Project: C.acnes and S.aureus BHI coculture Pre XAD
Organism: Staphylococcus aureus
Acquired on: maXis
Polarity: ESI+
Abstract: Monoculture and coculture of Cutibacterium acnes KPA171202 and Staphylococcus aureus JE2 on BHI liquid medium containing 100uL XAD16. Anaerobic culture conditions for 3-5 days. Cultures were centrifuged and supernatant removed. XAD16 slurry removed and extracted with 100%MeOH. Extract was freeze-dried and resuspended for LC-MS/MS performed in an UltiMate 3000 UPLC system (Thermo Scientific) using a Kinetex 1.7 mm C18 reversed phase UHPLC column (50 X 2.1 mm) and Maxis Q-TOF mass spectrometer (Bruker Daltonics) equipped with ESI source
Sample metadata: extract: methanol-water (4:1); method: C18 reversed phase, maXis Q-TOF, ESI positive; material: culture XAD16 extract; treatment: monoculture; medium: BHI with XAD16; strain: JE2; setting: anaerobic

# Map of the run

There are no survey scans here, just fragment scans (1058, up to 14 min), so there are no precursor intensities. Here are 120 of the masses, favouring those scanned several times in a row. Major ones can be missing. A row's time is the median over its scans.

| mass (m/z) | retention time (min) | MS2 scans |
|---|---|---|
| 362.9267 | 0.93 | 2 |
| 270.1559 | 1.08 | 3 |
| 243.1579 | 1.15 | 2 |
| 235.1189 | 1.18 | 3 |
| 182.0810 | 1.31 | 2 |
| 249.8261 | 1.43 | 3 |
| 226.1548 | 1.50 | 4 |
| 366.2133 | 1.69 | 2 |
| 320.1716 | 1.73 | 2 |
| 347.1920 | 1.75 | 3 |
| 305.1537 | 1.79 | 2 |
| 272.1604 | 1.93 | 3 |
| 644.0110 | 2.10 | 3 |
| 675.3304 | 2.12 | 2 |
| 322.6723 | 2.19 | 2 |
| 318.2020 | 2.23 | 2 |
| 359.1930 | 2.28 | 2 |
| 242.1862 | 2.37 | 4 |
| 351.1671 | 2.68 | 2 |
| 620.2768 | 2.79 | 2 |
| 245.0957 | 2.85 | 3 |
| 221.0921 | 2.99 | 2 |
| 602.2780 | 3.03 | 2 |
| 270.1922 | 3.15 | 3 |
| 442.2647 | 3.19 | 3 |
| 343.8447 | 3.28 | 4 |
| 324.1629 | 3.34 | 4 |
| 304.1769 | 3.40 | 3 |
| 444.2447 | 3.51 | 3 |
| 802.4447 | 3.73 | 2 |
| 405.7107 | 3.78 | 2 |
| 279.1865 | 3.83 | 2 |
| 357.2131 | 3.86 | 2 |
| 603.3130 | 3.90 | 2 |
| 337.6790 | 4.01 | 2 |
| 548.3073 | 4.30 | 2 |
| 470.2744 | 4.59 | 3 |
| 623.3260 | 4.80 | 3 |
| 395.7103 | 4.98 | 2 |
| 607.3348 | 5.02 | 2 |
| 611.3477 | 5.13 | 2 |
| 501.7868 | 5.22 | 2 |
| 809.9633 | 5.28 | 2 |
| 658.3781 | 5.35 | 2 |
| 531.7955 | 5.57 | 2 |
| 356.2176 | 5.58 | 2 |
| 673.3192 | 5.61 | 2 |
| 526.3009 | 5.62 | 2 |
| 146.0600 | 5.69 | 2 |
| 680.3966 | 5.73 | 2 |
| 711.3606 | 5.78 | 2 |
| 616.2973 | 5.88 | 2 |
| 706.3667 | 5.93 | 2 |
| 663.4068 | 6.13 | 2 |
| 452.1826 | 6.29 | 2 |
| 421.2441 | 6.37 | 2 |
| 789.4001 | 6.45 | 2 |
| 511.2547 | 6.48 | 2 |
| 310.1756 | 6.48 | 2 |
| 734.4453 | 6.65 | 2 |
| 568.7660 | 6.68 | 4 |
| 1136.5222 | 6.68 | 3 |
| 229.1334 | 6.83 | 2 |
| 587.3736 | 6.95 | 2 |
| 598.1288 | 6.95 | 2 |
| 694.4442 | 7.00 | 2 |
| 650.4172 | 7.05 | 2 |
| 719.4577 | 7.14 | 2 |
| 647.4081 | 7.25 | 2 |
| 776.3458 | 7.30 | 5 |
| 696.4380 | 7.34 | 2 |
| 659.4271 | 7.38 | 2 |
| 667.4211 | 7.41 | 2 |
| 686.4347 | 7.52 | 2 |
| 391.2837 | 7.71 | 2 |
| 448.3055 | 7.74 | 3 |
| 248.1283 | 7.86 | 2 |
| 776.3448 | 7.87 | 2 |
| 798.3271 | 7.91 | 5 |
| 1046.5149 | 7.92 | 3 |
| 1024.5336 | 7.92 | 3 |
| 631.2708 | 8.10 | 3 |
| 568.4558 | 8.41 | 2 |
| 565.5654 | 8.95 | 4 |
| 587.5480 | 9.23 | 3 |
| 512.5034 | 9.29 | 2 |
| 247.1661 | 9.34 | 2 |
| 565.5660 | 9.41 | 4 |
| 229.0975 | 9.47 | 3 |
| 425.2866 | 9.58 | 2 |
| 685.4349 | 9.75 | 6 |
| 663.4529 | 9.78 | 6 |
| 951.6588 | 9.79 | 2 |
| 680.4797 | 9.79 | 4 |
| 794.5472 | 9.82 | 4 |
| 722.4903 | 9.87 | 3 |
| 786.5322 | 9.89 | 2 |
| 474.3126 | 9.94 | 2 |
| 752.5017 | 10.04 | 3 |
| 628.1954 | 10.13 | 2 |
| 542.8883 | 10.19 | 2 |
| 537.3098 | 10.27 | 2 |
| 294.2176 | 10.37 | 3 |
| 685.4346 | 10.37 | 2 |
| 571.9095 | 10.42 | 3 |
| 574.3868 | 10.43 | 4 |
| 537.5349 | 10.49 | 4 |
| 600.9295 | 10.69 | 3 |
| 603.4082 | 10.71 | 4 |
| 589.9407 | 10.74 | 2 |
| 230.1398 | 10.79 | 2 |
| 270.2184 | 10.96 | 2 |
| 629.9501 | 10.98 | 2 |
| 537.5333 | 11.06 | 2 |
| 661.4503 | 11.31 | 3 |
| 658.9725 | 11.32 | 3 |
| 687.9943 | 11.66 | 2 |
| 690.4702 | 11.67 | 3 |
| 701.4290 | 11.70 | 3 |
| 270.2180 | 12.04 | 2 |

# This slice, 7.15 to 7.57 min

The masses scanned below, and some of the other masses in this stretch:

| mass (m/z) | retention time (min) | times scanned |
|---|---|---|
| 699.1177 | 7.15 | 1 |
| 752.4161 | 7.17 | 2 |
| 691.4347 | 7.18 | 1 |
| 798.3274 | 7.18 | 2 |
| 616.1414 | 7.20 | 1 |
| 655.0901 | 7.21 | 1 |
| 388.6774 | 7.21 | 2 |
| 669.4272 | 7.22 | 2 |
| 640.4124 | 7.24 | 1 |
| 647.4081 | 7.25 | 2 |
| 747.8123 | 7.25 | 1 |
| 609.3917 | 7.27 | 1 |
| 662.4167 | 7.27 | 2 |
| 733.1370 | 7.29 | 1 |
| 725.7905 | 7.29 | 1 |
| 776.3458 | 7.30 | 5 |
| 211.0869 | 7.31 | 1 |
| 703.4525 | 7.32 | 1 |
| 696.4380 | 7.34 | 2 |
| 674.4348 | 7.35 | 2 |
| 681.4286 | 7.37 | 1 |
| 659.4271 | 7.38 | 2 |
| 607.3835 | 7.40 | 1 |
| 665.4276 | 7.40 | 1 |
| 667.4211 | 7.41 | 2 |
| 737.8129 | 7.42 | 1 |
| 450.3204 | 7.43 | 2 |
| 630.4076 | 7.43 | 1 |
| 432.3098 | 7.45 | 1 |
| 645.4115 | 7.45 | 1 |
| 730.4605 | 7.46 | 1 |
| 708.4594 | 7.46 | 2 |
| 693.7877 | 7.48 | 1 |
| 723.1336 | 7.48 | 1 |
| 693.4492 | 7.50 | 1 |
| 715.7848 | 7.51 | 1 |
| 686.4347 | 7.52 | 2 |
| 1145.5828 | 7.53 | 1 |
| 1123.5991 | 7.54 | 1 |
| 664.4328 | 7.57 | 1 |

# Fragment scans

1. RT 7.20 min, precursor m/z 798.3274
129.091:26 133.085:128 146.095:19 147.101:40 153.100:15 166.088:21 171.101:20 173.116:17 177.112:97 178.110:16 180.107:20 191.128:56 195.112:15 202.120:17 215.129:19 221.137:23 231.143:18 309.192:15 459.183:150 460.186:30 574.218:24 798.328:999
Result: Likely formula C35H49N7O13 ([M+Na]+, ion C35H49N7NaO13+). This ion alone may not settle the call.
Peaks: 798.328: C35H49N7NaO13+ precursor; 231.143: C7H20N4NaO3+; 215.129: C12H15N4+; 195.112: C10H15N2O2+; 178.110: C10H14N2O+•; 171.101: C9H15O3+; 153.100: C6H14N2NaO+; 147.101: C7H15O3+; 146.095: C8H13NNa+; 133.085: C6H13O3+; 129.091: C7H13O2+

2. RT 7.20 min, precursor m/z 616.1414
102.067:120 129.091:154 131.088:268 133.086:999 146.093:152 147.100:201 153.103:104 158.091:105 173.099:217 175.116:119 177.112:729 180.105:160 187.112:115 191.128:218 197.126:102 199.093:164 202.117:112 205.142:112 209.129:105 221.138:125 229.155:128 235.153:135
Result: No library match. No formula scored well. Low-mass fragments fit 153.103 C8H13N2O+.

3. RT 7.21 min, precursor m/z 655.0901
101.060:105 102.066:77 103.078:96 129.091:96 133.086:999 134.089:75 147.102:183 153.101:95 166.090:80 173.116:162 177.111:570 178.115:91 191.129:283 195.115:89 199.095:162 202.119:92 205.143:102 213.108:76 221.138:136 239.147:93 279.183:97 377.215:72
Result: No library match. No formula scored well. Low-mass fragments fit 147.102 C7H15O3+, 129.091 C7H13O2+, 101.060 C5H9O2+.

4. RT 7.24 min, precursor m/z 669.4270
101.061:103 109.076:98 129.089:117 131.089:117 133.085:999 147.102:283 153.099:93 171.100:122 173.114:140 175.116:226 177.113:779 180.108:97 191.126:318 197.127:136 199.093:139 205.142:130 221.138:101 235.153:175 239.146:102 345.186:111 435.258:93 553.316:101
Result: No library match. No formula scored well. Low-mass fragments fit 109.076 C6H9N2+.

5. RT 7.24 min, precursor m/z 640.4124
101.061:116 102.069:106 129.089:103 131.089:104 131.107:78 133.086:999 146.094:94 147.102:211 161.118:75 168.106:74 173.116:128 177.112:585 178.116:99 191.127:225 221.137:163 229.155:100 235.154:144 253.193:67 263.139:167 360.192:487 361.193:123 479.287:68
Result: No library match. No formula scored well. Low-mass fragments fit 147.102 C7H15O3+, 131.107 C7H15O2+.

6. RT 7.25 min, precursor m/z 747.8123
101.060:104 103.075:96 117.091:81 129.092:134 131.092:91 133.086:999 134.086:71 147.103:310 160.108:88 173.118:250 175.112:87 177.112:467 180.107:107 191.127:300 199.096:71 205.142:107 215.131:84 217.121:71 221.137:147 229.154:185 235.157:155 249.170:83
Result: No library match. No formula scored well. Low-mass fragments fit 117.091 C6H13O2+, 101.060 C5H9O2+.

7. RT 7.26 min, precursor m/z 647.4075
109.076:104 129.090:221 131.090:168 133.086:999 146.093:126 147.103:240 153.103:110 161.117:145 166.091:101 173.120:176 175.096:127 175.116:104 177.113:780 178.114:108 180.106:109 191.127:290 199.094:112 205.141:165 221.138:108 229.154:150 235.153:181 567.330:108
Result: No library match. No formula scored well. Low-mass fragments fit 153.103 C8H13N2O+, 109.076 C6H9N2+.

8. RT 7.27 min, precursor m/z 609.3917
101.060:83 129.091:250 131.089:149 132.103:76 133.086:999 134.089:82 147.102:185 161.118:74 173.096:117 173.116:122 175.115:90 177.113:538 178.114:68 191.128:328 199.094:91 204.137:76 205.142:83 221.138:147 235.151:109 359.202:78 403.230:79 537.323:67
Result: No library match. No formula scored well. Low-mass fragments fit 161.118 C8H17O3+, 147.102 C7H15O3+, 101.060 C5H9O2+.

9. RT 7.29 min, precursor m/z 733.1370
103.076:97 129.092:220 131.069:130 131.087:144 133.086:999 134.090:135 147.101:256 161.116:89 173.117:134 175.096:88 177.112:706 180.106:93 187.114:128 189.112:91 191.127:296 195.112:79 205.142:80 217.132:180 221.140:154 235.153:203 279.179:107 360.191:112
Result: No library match. No formula scored well. Low-mass fragments fit 129.092 C7H13O2+, 103.076 C5H11O2+.

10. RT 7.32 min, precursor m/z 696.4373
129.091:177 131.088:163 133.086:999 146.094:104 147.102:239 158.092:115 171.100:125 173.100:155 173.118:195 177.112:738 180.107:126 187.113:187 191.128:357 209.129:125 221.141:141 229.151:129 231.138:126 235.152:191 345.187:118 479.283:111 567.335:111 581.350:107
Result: [M+NH4]+ of C30H62O16; a weak lead is HO-PEG15-OH, OCCOCCOCCOCCOCCOCCOCCOCCOCCOCCOCCOCCOCCOCCOCCO or something close to it.
Possible structures for C30H62O16 [M+NH4]+ (probability): 0.44 HO-PEG15-OH, OCCOCCOCCOCCOCCOCCOCCOCCOCCOCCOCCOCCOCCOCCOCCO; 0.56 none of these
Peaks: 581.350: C28H53O12+; 567.335: C27H51O12+; 231.138: C15H19O2+; 221.141: C13H19NO2+•; 191.128: C9H19O4+; 177.112: C8H17O4+; 173.118: C9H17O3+; 147.102: C7H15O3+; 133.086: C6H13O3+; 129.091: C7H13O2+

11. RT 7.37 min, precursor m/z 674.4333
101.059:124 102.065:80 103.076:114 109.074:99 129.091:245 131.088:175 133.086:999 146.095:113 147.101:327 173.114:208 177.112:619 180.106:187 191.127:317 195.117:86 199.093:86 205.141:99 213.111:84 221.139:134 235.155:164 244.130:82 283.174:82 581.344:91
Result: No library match. No formula scored well. Low-mass fragments fit 129.091 C7H13O2+, 103.076 C5H11O2+, 102.065 C3H8N3O+.

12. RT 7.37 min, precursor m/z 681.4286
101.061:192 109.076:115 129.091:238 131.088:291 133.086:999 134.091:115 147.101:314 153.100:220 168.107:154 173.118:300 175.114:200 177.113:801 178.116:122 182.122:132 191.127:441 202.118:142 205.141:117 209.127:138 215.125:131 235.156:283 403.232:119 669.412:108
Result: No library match. No formula scored well. Low-mass fragments fit 133.086 C6H13O3+, 109.076 C6H9N2+.

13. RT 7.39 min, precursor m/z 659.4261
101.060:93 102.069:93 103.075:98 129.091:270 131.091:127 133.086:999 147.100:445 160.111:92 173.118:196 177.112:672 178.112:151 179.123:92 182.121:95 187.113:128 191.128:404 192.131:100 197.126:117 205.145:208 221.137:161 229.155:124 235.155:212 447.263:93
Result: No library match. No formula scored well. Low-mass fragments fit 160.111 C11H14N+, 129.091 C7H13O2+, 101.060 C5H9O2+.

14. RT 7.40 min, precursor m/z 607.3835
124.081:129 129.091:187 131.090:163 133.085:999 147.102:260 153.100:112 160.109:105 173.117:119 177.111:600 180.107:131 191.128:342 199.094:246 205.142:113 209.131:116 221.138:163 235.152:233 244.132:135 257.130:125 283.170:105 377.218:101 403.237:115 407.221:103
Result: Ion formula probably C34H55O9+. This scan alone may not settle the call.
Peaks: 377.218: C18H33O8+; 283.170: C19H23O2+; 235.152: C11H23O5+; 205.142: C10H21O4+; 191.128: C9H19O4+; 173.117: C9H17O3+; 147.102: C7H15O3+; 129.091: C7H13O2+

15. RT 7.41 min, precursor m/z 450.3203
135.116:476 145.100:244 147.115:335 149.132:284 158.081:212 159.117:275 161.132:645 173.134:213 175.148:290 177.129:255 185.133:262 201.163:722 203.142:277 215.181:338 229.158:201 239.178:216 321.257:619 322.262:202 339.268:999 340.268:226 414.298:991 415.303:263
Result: [M+H]+ of C26H43NO5; best candidate, uncertain: Glycoursodeoxycholic acid, CC(CCC(=O)NCC(=O)O)C1CCC2C3C(O)CC4CC(O)CCC4(C)C3CCC12C. Class: Steroids and steroid derivatives.
Possible structures for C26H43NO5 [M+H]+ (probability): 0.63 Glycoursodeoxycholic acid, CC(CCC(=O)NCC(=O)O)C1CCC2C3C(O)CC4CC(O)CCC4(C)C3CCC12C; 0.03 glycodeoxycholic acid, CC(CCC(=O)NCC(=O)O)C1CCC2C3CCC4CC(O)CCC4(C)C3CC(O)C12C; 0.34 none of these
Peaks: 414.298: C26H40NO3+ (loss of 2 H2O); 339.268: C24H35O+; 321.257: C24H33+; 239.178: C18H23+; 229.158: C16H21O+; 215.181: C16H23+; 203.142: C14H19O+; 201.163: C15H21+; 185.133: C14H17+; 175.148: C13H19+; 161.132: C12H17+; 159.117: C12H15+; 158.081: C7H12NO3+; 149.132: C11H17+; 145.100: C11H13+; 135.116: C10H15+

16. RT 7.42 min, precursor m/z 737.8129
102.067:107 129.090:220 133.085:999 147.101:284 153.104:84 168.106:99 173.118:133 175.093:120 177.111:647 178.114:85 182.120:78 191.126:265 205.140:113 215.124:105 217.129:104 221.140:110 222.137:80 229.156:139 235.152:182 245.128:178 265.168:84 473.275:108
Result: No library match. No formula scored well. Low-mass fragments fit 173.118 C9H17O3+.

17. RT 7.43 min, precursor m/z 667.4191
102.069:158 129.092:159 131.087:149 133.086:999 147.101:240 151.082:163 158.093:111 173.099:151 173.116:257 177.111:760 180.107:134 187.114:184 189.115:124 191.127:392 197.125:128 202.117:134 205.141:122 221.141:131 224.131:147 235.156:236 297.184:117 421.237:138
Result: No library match. No formula scored well. Low-mass fragments fit 133.086 C6H13O3+.

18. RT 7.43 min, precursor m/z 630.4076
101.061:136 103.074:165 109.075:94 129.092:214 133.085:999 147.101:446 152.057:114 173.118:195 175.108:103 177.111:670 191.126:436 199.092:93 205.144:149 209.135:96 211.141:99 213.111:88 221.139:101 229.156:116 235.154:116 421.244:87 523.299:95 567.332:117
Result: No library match. No formula scored well. Low-mass fragments fit 173.118 C9H17O3+, 129.092 C7H13O2+.

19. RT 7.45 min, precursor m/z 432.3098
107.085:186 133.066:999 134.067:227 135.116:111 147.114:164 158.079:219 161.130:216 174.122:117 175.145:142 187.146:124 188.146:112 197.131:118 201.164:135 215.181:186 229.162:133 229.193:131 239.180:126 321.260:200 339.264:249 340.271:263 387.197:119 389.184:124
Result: Ion formula C26H42NO4+; adduct and structure open. Much of the strong signal is not assigned to this ion.

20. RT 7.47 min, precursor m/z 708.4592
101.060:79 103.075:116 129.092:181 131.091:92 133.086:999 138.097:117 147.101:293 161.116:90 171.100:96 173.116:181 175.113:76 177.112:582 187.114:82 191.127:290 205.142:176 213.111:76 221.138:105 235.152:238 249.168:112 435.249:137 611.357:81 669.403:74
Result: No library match. No formula scored well. Low-mass fragments fit 129.092 C7H13O2+.

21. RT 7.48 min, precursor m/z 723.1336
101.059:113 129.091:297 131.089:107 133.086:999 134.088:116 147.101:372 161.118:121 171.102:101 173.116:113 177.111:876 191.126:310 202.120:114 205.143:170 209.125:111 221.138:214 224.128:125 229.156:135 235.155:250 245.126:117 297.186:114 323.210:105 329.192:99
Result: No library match. No formula scored well. Low-mass fragments fit 161.118 C8H17O3+, 129.091 C7H13O2+.

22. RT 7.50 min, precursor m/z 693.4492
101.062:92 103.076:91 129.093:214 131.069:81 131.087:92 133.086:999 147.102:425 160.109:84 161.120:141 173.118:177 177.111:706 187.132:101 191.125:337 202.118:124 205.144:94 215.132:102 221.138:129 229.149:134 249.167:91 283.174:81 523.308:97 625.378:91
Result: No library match. No formula scored well. Low-mass fragments fit 133.086 C6H13O3+, 103.076 C5H11O2+.

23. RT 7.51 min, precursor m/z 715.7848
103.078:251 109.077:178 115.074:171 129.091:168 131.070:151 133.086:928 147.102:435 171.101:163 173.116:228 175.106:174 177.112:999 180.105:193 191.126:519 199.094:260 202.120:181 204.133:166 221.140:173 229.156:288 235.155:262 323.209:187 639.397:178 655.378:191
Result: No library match. No formula scored well. Low-mass fragments fit 147.102 C7H15O3+, 129.091 C7H13O2+.

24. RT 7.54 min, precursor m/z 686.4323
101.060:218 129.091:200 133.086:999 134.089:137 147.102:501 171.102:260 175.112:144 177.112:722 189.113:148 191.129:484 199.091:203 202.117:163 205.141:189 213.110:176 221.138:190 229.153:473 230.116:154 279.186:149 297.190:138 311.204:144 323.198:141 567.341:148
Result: Ion formula probably C32H64NO14+.
Peaks: 567.341: C30H49NO9+•; 323.198: C22H27O2+; 311.204: C14H31O7+; 297.190: C13H29O7+; 230.116: C14H16NO2+; 221.138: C10H21O5+; 191.129: C12H17NO+•; 189.113: C12H15NO+•; 177.112: C8H17O4+; 175.112: C12H15O+; 171.102: C9H15O3+; 147.102: C7H15O3+; 133.086: C6H13O3+; 129.091: C7H13O2+; 101.060: C5H9O2+

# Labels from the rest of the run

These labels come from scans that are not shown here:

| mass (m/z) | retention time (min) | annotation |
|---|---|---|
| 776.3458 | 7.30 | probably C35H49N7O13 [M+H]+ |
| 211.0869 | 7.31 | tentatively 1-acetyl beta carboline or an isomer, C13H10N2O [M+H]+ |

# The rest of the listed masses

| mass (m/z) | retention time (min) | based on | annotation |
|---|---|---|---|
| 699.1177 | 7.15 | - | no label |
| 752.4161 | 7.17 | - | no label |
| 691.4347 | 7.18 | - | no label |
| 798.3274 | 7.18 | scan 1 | probably C35H49N7O13 [M+Na]+ |
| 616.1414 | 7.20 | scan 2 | no label |
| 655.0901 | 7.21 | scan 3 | no label |
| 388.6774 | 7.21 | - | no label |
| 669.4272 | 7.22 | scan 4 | no label |
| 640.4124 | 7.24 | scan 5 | no label |
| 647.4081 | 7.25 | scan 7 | no label |
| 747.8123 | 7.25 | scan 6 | no label |
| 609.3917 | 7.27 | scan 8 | no label |
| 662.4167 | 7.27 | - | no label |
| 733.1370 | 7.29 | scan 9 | no label |
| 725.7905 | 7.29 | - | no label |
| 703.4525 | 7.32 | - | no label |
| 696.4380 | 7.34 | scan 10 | tentatively HO-PEG15-OH or an isomer, C30H62O16 [M+NH4]+, usually a lab contaminant |
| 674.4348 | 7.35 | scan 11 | no label |
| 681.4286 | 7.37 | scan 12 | no label |
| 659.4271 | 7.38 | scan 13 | no label |
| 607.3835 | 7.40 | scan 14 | tentatively C34H55O9+ |
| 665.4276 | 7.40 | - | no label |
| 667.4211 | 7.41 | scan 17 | no label |
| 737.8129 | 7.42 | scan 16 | no label |
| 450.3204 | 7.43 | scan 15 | tentatively Glycoursodeoxycholic acid, C26H43NO5 [M+H]+ |
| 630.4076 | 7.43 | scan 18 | no label |
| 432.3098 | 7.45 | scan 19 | probably C26H42NO4+ (the spectrum may be mixed) |
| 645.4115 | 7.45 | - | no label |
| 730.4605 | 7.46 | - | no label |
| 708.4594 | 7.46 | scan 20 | no label |
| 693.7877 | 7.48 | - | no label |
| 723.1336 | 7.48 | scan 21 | no label |
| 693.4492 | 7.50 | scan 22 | no label |
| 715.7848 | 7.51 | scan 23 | no label |
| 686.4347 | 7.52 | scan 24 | tentatively C32H64NO14+ |
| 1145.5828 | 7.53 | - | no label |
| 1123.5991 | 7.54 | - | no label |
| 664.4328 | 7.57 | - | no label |